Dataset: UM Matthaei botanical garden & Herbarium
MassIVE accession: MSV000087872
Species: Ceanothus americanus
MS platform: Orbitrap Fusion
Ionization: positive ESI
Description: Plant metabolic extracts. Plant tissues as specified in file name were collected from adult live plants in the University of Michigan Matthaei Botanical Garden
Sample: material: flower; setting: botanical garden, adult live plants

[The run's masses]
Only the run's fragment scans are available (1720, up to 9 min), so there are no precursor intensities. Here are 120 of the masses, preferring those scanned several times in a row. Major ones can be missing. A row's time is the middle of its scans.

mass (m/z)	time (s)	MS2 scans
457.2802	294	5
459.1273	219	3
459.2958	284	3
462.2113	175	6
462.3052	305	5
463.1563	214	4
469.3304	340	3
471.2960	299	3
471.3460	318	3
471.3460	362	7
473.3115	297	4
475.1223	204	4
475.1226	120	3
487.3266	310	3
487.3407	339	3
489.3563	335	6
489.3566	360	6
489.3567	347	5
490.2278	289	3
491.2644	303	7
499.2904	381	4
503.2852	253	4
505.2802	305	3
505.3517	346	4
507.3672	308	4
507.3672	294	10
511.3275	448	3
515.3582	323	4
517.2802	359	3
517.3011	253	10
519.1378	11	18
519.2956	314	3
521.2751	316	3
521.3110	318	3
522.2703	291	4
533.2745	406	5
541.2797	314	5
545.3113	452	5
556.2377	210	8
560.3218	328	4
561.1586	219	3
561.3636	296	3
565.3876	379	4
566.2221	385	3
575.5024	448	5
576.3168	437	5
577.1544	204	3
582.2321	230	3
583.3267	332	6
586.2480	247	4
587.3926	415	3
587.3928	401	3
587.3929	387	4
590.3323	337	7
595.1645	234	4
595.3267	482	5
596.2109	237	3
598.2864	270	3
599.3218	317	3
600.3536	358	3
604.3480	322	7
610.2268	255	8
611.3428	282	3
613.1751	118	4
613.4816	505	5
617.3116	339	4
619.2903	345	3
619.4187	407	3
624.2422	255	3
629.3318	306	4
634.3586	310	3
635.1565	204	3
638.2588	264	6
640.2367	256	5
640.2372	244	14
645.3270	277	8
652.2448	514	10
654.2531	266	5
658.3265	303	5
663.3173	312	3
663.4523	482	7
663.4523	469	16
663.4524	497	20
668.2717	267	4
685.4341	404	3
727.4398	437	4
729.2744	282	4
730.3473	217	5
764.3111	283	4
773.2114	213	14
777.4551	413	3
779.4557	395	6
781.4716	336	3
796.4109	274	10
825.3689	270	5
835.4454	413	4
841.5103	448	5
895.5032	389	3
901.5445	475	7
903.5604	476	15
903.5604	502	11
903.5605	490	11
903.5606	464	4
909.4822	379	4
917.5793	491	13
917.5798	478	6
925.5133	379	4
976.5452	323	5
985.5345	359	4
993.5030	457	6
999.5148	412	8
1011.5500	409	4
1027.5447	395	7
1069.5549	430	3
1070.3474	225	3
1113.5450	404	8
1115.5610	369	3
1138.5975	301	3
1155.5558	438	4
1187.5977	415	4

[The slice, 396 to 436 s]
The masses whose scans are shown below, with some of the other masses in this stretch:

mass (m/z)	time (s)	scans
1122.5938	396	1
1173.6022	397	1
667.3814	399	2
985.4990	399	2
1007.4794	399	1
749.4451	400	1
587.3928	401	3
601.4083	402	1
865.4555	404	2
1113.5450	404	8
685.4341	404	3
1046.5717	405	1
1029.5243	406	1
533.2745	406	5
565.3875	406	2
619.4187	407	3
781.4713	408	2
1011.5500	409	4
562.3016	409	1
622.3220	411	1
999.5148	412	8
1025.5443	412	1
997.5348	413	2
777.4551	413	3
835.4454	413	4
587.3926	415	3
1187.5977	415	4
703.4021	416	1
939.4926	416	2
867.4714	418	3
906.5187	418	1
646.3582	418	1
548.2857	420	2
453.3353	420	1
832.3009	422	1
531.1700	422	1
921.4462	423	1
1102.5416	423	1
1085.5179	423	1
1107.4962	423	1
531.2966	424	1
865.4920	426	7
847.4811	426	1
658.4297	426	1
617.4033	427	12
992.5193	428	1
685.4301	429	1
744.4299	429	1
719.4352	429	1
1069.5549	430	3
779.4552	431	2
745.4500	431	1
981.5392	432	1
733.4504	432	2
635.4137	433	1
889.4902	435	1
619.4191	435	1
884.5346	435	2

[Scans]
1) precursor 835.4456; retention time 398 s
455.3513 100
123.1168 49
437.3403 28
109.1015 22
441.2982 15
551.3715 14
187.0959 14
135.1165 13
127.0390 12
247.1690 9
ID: Tentative composition C44H67O15+. (p = 0.82).
Assigned peaks: 109.1015 C8H13+; 123.1168 C9H15+; 127.0390 C6H7O3+; 135.1165 C10H15+; 187.0959 C9H15O4+; 247.1690 C16H23O2+; 437.3403 C30H45O2+; 441.2982 C28H41O4+; 455.3513 C30H47O3+; 551.3715 C35H51O5+

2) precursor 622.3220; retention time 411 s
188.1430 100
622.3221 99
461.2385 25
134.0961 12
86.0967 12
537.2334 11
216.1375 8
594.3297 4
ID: Tentative composition C32H48NO11+. This ion alone may not settle the call. (p = 0.65).
Assigned peaks: 86.0967 C5H12N+; 134.0961 C9H12N+; 188.1430 C13H18N+; 216.1375 C14H18NO+; 461.2385 C22H37O10+ (loss of C10H11NO); 537.2334 C27H37O11+ (loss of C5H11N); 594.3297 C31H48NO10+ (loss of CO); 622.3221 precursor

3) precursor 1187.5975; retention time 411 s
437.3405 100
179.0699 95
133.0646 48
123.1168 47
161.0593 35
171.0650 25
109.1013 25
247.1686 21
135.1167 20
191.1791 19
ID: Tentative composition C57H91N2O24+. This ion alone may not settle the call. (p = 0.76).
Assigned peaks: 109.1013 C8H13+; 123.1168 C9H15+; 133.0646 C9H9O+; 135.1167 C10H15+; 161.0593 C10H9O2+; 171.0650 C8H11O4+; 179.0699 C10H11O3+; 191.1791 C14H23+; 247.1686 C16H23O2+; 437.3405 C30H45O2+

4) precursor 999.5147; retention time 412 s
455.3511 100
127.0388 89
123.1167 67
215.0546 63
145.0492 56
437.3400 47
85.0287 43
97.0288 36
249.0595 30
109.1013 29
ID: Likely formula C50H78O20 ([M+H]+, ion C50H79O20+). (p = 0.93). Likely class: Prenol lipids.
Assigned peaks: 85.0287 C4H5O2+; 97.0288 C5H5O2+; 109.1013 C8H13+; 123.1167 C9H15+; 127.0388 C6H7O3+; 145.0492 C6H9O4+; 215.0546 C9H11O6+; 249.0595 C9H13O8+; 437.3400 C30H45O2+; 455.3511 C30H47O3+

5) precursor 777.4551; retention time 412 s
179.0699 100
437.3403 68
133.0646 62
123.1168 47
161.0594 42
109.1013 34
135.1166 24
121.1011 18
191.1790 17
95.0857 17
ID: Small ions: 135.1166 C10H15+, 123.1168 C9H15+, 121.1011 C9H13+, 109.1013 C8H13+, 95.0857 C7H11+. No formula scored well. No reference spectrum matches.

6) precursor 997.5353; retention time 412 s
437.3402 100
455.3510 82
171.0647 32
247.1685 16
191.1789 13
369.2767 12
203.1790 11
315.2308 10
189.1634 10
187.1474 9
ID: Composition C51H81O19+; not identified further. (p = 0.96). Likely class: Prenol lipids.
Assigned peaks: 171.0647 C8H11O4+; 187.1474 C14H19+; 189.1634 C14H21+; 191.1789 C14H23+; 203.1790 C15H23+; 247.1685 C16H23O2+; 315.2308 C21H31O2+; 369.2767 C25H37O2+; 437.3402 C30H45O2+; 455.3510 C30H47O3+

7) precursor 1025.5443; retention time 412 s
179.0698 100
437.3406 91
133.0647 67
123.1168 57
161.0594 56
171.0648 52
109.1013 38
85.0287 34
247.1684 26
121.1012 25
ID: Small ions: 123.1168 C9H15+, 121.1012 C9H13+, 109.1013 C8H13+, 85.0287 C4H5O2+. No formula scored well. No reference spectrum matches.

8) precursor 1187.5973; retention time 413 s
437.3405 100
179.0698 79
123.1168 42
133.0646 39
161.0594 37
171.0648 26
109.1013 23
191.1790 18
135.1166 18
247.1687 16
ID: Tentative composition C57H91N2O24+. This ion alone may not settle the call. (p = 0.76).
Assigned peaks: 109.1013 C8H13+; 123.1168 C9H15+; 133.0646 C9H9O+; 135.1166 C10H15+; 161.0594 C10H9O2+; 171.0648 C8H11O4+; 179.0698 C10H11O3+; 191.1790 C14H23+; 247.1687 C16H23O2+; 437.3405 C30H45O2+

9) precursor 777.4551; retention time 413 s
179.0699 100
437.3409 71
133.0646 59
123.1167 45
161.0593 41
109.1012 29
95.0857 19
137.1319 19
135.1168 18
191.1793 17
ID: Small ions: 137.1319 C10H17+, 135.1168 C10H15+, 123.1167 C9H15+, 109.1012 C8H13+, 95.0857 C7H11+. No formula scored well. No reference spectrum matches.

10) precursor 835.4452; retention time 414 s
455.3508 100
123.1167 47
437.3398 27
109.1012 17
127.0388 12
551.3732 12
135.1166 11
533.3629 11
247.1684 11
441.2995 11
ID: Tentative composition C44H67O15+. (p = 0.82).
Assigned peaks: 109.1012 C8H13+; 123.1167 C9H15+; 127.0388 C6H7O3+; 135.1166 C10H15+; 247.1684 C16H23O2+; 437.3398 C30H45O2+; 441.2995 C28H41O4+; 455.3508 C30H47O3+; 533.3629 C35H49O4+; 551.3732 C35H51O5+

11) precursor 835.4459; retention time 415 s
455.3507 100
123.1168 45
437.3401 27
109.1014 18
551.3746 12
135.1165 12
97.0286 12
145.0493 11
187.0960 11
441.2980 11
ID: Tentative composition C44H67O15+. (p = 0.82).
Assigned peaks: 97.0286 C5H5O2+; 109.1014 C8H13+; 123.1168 C9H15+; 135.1165 C10H15+; 145.0493 C6H9O4+; 187.0960 C9H15O4+; 437.3401 C30H45O2+; 441.2980 C28H41O4+; 455.3507 C30H47O3+; 551.3746 C35H51O5+

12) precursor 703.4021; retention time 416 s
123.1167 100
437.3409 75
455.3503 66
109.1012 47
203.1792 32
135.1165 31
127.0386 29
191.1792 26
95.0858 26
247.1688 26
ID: Tentative composition C39H59O11+. This scan alone may not settle the call. (p = 0.62).
Assigned peaks: 95.0858 C7H11+; 109.1012 C8H13+; 123.1167 C9H15+; 127.0386 C6H7O3+; 135.1165 C10H15+; 191.1792 C14H23+; 203.1792 C15H23+; 247.1688 C16H23O2+; 437.3409 C30H45O2+; 455.3503 C30H47O3+

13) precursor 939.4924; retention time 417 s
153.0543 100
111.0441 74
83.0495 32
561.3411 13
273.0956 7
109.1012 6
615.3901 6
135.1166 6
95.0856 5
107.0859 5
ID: Likely formula C48H74O18 ([M+H]+, ion C48H75O18+). (p = 0.84).
Assigned peaks: 83.0495 C5H7O+; 95.0856 C7H11+; 107.0859 C8H11+; 109.1012 C8H13+; 111.0441 C6H7O2+; 135.1166 C10H15+; 153.0543 C8H9O3+; 273.0956 C12H17O7+; 561.3411 C32H49O8+; 615.3901 C36H55O8+

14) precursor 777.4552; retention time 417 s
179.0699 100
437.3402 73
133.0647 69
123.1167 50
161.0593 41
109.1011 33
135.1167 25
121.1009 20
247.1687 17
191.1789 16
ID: Small ions: 135.1167 C10H15+, 123.1167 C9H15+, 121.1009 C9H13+, 109.1011 C8H13+. No formula scored well. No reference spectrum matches.

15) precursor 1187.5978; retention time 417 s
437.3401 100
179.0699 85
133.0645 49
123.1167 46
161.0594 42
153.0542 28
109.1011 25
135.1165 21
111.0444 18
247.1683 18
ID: Tentative composition C57H91N2O24+. This ion alone may not settle the call. (p = 0.68).
Assigned peaks: 109.1011 C8H13+; 111.0444 C6H7O2+; 123.1167 C9H15+; 133.0645 C9H9O+; 135.1165 C10H15+; 153.0542 C8H9O3+; 161.0594 C10H9O2+; 179.0699 C10H11O3+; 247.1683 C16H23O2+; 437.3401 C30H45O2+

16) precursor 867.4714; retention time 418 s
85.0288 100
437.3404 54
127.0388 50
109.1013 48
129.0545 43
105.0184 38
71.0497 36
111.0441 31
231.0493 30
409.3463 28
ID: Tentative composition C45H71O16+. (p = 0.84).
Assigned peaks: 71.0497 C4H7O+; 85.0288 C4H5O2+; 105.0184 C3H5O4+; 109.1013 C8H13+; 111.0441 C6H7O2+; 127.0388 C6H7O3+; 129.0545 C6H9O3+; 231.0493 C9H11O7+; 409.3463 C29H45O+; 437.3404 C30H45O2+

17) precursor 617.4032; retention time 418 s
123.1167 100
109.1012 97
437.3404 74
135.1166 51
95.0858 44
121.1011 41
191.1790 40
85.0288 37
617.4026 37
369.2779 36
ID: Likely formula C36H56O8 ([M+H]+, ion C36H57O8+). (p = 0.82).
Ranked candidates for C36H56O8 [M+H]+: CC(C)=CC1C=C(C2CCC3(C)C2CCC2C4(C)CCC(OC5OC(CO)C(O)C(O)C5O)C(C)(C)C4CCC23C)C(=O)O1, p=0.10; not listed, p=0.90
Assigned peaks: 85.0288 C4H5O2+; 95.0858 C7H11+; 109.1012 C8H13+; 121.1011 C9H13+; 123.1167 C9H15+; 135.1166 C10H15+; 191.1790 C14H23+; 369.2779 C25H37O2+; 437.3404 C30H45O2+ (loss of C6H12O6); 617.4026 precursor

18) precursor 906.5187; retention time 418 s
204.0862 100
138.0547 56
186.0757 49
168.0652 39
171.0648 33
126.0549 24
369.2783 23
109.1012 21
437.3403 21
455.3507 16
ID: Tentative composition C48H76NO15+. (p = 0.70).
Ranked candidates for C48H77NO16 [M+H-H2O]+: Albiziatrioside a, CC(=O)NC1C(OC2CCC3(C)C(CCC4(C)C3CC=C3C5CC(C)(C)CCC5(C(=O)O)CCC34C)C2(C)C)OC(COC2OCC(O)C(O)C2OC2OCC(O)C(O)C2O)C(O)C1O, p=0.14; not listed, p=0.86
Assigned peaks: 109.1012 C8H13+; 126.0549 C6H8NO2+; 138.0547 C7H8NO2+; 168.0652 C8H10NO3+; 171.0648 C8H11O4+; 186.0757 C8H12NO4+; 204.0862 C8H14NO5+; 369.2783 C25H37O2+; 437.3403 C30H45O2+; 455.3507 C30H47O3+

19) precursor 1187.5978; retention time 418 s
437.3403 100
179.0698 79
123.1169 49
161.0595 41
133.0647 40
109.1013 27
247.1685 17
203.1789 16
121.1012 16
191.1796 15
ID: Tentative composition C57H91N2O24+. This ion alone may not settle the call. (p = 0.67).
Assigned peaks: 109.1013 C8H13+; 121.1012 C9H13+; 123.1169 C9H15+; 133.0647 C9H9O+; 161.0595 C10H9O2+; 179.0698 C10H11O3+; 191.1796 C14H23+; 203.1789 C15H23+; 247.1685 C16H23O2+; 437.3403 C30H45O2+

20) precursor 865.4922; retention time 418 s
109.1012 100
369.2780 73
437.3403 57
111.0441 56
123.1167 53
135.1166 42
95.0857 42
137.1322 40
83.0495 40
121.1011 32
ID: Small ions: 137.1322 C10H17+, 135.1166 C10H15+, 123.1167 C9H15+, 121.1011 C9H13+, 111.0441 C6H7O2+, 109.1012 C8H13+, 95.0857 C7H11+, 83.0495 C5H7O+. No formula scored well. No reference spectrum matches.

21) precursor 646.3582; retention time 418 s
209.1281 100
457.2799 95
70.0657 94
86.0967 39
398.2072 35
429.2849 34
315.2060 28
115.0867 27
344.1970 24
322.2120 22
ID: Likely formula C36H47N5O6 ([M+H]+, ion C36H48N5O6+). (p = 0.92).
Assigned peaks: 70.0657 C4H8N+; 86.0967 C5H12N+; 115.0867 C5H11N2O+; 209.1281 C11H17N2O2+; 315.2060 C19H27N2O2+; 322.2120 C17H28N3O3+; 344.1970 C19H26N3O3+; 398.2072 C22H28N3O4+; 429.2849 C24H37N4O3+; 457.2799 C25H37N4O4+ (loss of C11H11NO2)

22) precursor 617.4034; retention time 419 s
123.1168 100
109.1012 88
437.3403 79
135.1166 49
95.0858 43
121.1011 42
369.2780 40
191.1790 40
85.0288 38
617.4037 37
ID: Likely formula C36H56O8 ([M+H]+, ion C36H57O8+). (p = 0.82).
Ranked candidates for C36H56O8 [M+H]+: CC(C)=CC1C=C(C2CCC3(C)C2CCC2C4(C)CCC(OC5OC(CO)C(O)C(O)C5O)C(C)(C)C4CCC23C)C(=O)O1, p=0.10; not listed, p=0.90
Assigned peaks: 85.0288 C4H5O2+; 95.0858 C7H11+; 109.1012 C8H13+; 121.1011 C9H13+; 123.1168 C9H15+; 135.1166 C10H15+; 191.1790 C14H23+; 369.2780 C25H37O2+; 437.3403 C30H45O2+ (loss of C6H12O6); 617.4037 precursor

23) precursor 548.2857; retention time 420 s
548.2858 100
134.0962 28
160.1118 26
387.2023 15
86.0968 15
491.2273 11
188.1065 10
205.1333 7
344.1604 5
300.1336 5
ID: Tentative composition C30H38N5O5+. (p = 0.51).
Assigned peaks: 86.0968 C5H12N+; 134.0962 C9H12N+; 160.1118 C11H14N+; 188.1065 C12H14NO+; 205.1333 C12H17N2O+; 300.1336 C16H18N3O3+; 344.1604 C18H22N3O4+; 387.2023 C20H27N4O4+ (loss of C10H11NO); 491.2273 C27H31N4O5+ (loss of C3H7N); 548.2858 precursor

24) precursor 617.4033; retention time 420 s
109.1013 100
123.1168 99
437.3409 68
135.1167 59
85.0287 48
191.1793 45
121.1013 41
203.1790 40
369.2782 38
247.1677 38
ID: Likely formula C36H56O8 ([M+H]+, ion C36H57O8+). (p = 0.82).
Ranked candidates for C36H56O8 [M+H]+: CC(C)=CC1C=C(C2CCC3(C)C2CCC2C4(C)CCC(OC5OC(CO)C(O)C(O)C5O)C(C)(C)C4CCC23C)C(=O)O1, p=0.10; not listed, p=0.90
Assigned peaks: 85.0287 C4H5O2+; 109.1013 C8H13+; 121.1013 C9H13+; 123.1168 C9H15+; 135.1167 C10H15+; 191.1793 C14H23+; 203.1790 C15H23+; 369.2782 C25H37O2+; 437.3409 C30H45O2+ (loss of C6H12O6)

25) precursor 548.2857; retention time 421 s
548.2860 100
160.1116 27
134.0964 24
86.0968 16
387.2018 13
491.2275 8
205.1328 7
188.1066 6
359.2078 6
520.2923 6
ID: Tentative composition C30H38N5O5+. (p = 0.51).
Assigned peaks: 86.0968 C5H12N+; 134.0964 C9H12N+; 160.1116 C11H14N+; 188.1066 C12H14NO+; 205.1328 C12H17N2O+; 359.2078 C19H27N4O3+ (loss of C11H11NO2); 387.2018 C20H27N4O4+ (loss of C10H11NO); 491.2275 C27H31N4O5+ (loss of C3H7N); 520.2923 C29H38N5O4+ (loss of CO); 548.2860 precursor

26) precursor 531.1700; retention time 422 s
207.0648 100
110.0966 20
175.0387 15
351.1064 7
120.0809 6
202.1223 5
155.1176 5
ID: Losses from the precursor: C12H20O10 to 207.0648. Small ions: 120.0809 C8H10N+, 110.0966 C7H12N+. No formula scored well. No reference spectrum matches.

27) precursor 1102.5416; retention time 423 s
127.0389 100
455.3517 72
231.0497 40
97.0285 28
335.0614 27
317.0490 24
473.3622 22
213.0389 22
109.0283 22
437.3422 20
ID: Likely formula C53H80O23 ([M+NH4]+, ion C53H84NO23+). (p = 0.94).
Assigned peaks: 97.0285 C5H5O2+; 109.0283 C6H5O2+; 127.0389 C6H7O3+; 213.0389 C9H9O6+; 231.0497 C9H11O7+; 317.0490 C12H13O10+; 335.0614 C12H15O11+; 437.3422 C30H45O2+; 455.3517 C30H47O3+; 473.3622 C30H49O4+

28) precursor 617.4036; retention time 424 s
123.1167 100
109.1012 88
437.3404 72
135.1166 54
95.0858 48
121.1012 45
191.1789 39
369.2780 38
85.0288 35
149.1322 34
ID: Likely formula C36H56O8 ([M+H]+, ion C36H57O8+). (p = 0.82).
Ranked candidates for C36H56O8 [M+H]+: CC(C)=CC1C=C(C2CCC3(C)C2CCC2C4(C)CCC(OC5OC(CO)C(O)C(O)C5O)C(C)(C)C4CCC23C)C(=O)O1, p=0.10; not listed, p=0.90
Assigned peaks: 85.0288 C4H5O2+; 95.0858 C7H11+; 109.1012 C8H13+; 121.1012 C9H13+; 123.1167 C9H15+; 135.1166 C10H15+; 149.1322 C11H17+; 191.1789 C14H23+; 369.2780 C25H37O2+; 437.3404 C30H45O2+ (loss of C6H12O6)

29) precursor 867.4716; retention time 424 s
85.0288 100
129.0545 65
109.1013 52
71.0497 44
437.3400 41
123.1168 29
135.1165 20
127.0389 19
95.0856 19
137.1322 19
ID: Likely formula C45H70O16 ([M+H]+, ion C45H71O16+). (p = 0.82).
Assigned peaks: 71.0497 C4H7O+; 85.0288 C4H5O2+; 95.0856 C7H11+; 109.1013 C8H13+; 123.1168 C9H15+; 127.0389 C6H7O3+; 129.0545 C6H9O3+; 135.1165 C10H15+; 137.1322 C10H17+; 437.3400 C30H45O2+

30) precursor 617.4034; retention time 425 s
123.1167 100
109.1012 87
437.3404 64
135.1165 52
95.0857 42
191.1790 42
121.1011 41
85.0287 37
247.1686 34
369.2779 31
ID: Likely formula C36H56O8 ([M+H]+, ion C36H57O8+). (p = 0.82).
Ranked candidates for C36H56O8 [M+H]+: CC(C)=CC1C=C(C2CCC3(C)C2CCC2C4(C)CCC(OC5OC(CO)C(O)C(O)C5O)C(C)(C)C4CCC23C)C(=O)O1, p=0.10; not listed, p=0.90
Assigned peaks: 85.0287 C4H5O2+; 95.0857 C7H11+; 109.1012 C8H13+; 121.1011 C9H13+; 123.1167 C9H15+; 135.1165 C10H15+; 191.1790 C14H23+; 247.1686 C16H23O2+; 369.2779 C25H37O2+; 437.3404 C30H45O2+ (loss of C6H12O6)

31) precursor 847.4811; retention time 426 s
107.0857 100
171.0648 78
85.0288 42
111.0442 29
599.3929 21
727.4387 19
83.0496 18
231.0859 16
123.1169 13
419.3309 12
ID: Small ions: 123.1169 C9H15+, 111.0442 C6H7O2+, 107.0857 C8H11+, 85.0288 C4H5O2+, 83.0496 C5H7O+. No formula scored well. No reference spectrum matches.

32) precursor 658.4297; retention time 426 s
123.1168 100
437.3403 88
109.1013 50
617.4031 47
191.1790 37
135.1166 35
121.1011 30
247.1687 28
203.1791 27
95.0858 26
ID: Tentative composition C38H60NO8+. (p = 0.60).
Assigned peaks: 95.0858 C7H11+; 109.1013 C8H13+; 121.1011 C9H13+; 123.1168 C9H15+; 135.1166 C10H15+; 191.1790 C14H23+; 203.1791 C15H23+; 247.1687 C16H23O2+; 437.3403 C30H45O2+; 617.4031 C36H57O8+ (loss of C2H3N)

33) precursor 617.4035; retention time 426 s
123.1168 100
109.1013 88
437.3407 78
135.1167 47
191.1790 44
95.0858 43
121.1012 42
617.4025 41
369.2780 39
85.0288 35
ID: Likely formula C36H56O8 ([M+H]+, ion C36H57O8+). (p = 0.82).
Ranked candidates for C36H56O8 [M+H]+: CC(C)=CC1C=C(C2CCC3(C)C2CCC2C4(C)CCC(OC5OC(CO)C(O)C(O)C5O)C(C)(C)C4CCC23C)C(=O)O1, p=0.10; not listed, p=0.90
Assigned peaks: 85.0288 C4H5O2+; 95.0858 C7H11+; 109.1013 C8H13+; 121.1012 C9H13+; 123.1168 C9H15+; 135.1167 C10H15+; 191.1790 C14H23+; 369.2780 C25H37O2+; 437.3407 C30H45O2+ (loss of C6H12O6); 617.4025 precursor

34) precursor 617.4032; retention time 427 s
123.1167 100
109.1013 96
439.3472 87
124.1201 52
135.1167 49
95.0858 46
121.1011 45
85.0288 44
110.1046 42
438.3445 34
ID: Tentative composition C36H57O8+. (p = 0.62).
Assigned peaks: 85.0288 C4H5O2+; 95.0858 C7H11+; 109.1013 C8H13+; 121.1011 C9H13+; 123.1167 C9H15+; 135.1167 C10H15+

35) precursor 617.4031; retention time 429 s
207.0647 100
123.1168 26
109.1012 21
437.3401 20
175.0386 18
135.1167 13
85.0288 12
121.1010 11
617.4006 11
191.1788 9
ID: Likely formula C36H56O8 ([M+H]+, ion C36H57O8+). (p = 0.79).
Ranked candidates for C36H56O8 [M+H]+: CC(C)=CC1C=C(C2CCC3(C)C2CCC2C4(C)CCC(OC5OC(CO)C(O)C(O)C5O)C(C)(C)C4CCC23C)C(=O)O1, p=0.10; not listed, p=0.90
Assigned peaks: 85.0288 C4H5O2+; 109.1012 C8H13+; 121.1010 C9H13+; 123.1168 C9H15+; 135.1167 C10H15+; 175.0386 C10H7O3+; 191.1788 C14H23+; 207.0647 C11H11O4+; 437.3401 C30H45O2+ (loss of C6H12O6); 617.4006 precursor

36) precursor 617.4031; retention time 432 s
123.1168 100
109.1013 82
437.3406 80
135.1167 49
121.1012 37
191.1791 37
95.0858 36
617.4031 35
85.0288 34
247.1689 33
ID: Likely formula C36H56O8 ([M+H]+, ion C36H57O8+). (p = 0.82).
Ranked candidates for C36H56O8 [M+H]+: CC(C)=CC1C=C(C2CCC3(C)C2CCC2C4(C)CCC(OC5OC(CO)C(O)C(O)C5O)C(C)(C)C4CCC23C)C(=O)O1, p=0.10; not listed, p=0.90
Assigned peaks: 85.0288 C4H5O2+; 95.0858 C7H11+; 109.1013 C8H13+; 121.1012 C9H13+; 123.1168 C9H15+; 135.1167 C10H15+; 191.1791 C14H23+; 247.1689 C16H23O2+; 437.3406 C30H45O2+ (loss of C6H12O6); 617.4031 precursor

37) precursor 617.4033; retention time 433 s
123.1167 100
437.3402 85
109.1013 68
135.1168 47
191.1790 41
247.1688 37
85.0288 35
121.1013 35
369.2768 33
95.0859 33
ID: Likely formula C36H56O8 ([M+H]+, ion C36H57O8+). (p = 0.82).
Ranked candidates for C36H56O8 [M+H]+: CC(C)=CC1C=C(C2CCC3(C)C2CCC2C4(C)CCC(OC5OC(CO)C(O)C(O)C5O)C(C)(C)C4CCC23C)C(=O)O1, p=0.10; not listed, p=0.90
Assigned peaks: 85.0288 C4H5O2+; 95.0859 C7H11+; 109.1013 C8H13+; 121.1013 C9H13+; 123.1167 C9H15+; 135.1168 C10H15+; 191.1790 C14H23+; 247.1688 C16H23O2+; 369.2768 C25H37O2+; 437.3402 C30H45O2+ (loss of C6H12O6)

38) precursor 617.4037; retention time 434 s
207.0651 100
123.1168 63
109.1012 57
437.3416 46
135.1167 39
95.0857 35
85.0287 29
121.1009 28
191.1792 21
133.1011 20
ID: Likely formula C36H56O8 ([M+H]+, ion C36H57O8+). (p = 0.80).
Ranked candidates for C36H56O8 [M+H]+: CC(C)=CC1C=C(C2CCC3(C)C2CCC2C4(C)CCC(OC5OC(CO)C(O)C(O)C5O)C(C)(C)C4CCC23C)C(=O)O1, p=0.10; not listed, p=0.90
Assigned peaks: 85.0287 C4H5O2+; 95.0857 C7H11+; 109.1012 C8H13+; 121.1009 C9H13+; 123.1168 C9H15+; 133.1011 C10H13+; 135.1167 C10H15+; 191.1792 C14H23+; 207.0651 C11H11O4+; 437.3416 C30H45O2+ (loss of C6H12O6)

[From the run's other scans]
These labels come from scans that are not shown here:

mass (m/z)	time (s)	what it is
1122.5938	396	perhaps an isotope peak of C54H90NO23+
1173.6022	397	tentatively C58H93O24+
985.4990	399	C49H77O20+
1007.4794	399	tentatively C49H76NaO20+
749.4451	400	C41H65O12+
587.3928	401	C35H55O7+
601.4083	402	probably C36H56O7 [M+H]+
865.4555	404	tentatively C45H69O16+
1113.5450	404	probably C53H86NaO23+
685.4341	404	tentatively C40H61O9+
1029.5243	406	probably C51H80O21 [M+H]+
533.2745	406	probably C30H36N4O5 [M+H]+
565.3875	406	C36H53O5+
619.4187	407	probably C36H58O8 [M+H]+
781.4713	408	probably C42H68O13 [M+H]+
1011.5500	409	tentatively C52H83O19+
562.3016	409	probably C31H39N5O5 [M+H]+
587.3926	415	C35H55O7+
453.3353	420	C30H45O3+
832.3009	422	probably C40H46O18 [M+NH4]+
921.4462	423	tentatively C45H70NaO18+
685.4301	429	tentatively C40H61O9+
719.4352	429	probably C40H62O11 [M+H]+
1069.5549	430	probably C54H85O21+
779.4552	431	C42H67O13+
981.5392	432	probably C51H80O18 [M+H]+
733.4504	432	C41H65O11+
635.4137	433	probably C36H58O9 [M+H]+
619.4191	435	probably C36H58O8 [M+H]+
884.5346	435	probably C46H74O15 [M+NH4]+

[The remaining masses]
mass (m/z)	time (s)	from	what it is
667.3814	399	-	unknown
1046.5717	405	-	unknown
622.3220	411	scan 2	tentatively C32H48NO11+
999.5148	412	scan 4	probably C50H78O20 [M+H]+
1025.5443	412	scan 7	unknown
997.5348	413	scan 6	C51H81O19+
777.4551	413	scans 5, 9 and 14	unknown
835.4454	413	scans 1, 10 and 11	tentatively C44H67O15+
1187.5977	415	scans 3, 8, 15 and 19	tentatively C57H91N2O24+
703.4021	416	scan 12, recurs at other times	tentatively C39H59O11+ (perhaps background, or a peak's tail)
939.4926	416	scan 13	probably C48H74O18 [M+H]+
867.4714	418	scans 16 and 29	probably C45H70O16 [M+H]+
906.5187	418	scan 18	tentatively C48H76NO15+
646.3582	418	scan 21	probably C36H47N5O6 [M+H]+
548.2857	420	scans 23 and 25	tentatively C30H38N5O5+
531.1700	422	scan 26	unknown
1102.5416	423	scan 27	probably C53H80O23 [M+NH4]+
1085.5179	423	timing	probably [M+H]+ of the molecule that gives 1102.5416 (C53H80O23)
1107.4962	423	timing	probably [M+Na]+ of the molecule that gives 1102.5416 (C53H80O23)
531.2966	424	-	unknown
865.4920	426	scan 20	unknown
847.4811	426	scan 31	unknown
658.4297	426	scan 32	tentatively C38H60NO8+
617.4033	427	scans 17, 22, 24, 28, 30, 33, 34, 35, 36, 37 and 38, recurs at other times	probably C36H56O8 [M+H]+ (perhaps background, or a peak's tail)
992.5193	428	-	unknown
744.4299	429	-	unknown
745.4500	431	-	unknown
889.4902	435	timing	probably [M+Na]+ of the molecule that gives 884.5346 (C46H74O15)

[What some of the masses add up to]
- At 423 s, 3 masses probably come from one molecule, C53H80O23: 1102.5416 [M+NH4]+, 1085.5179 [M+H]+ and 1107.4962 [M+Na]+.
- At 435 s, 2 masses probably come from one molecule, C46H74O15: 884.5346 [M+NH4]+ and 889.4902 [M+Na]+.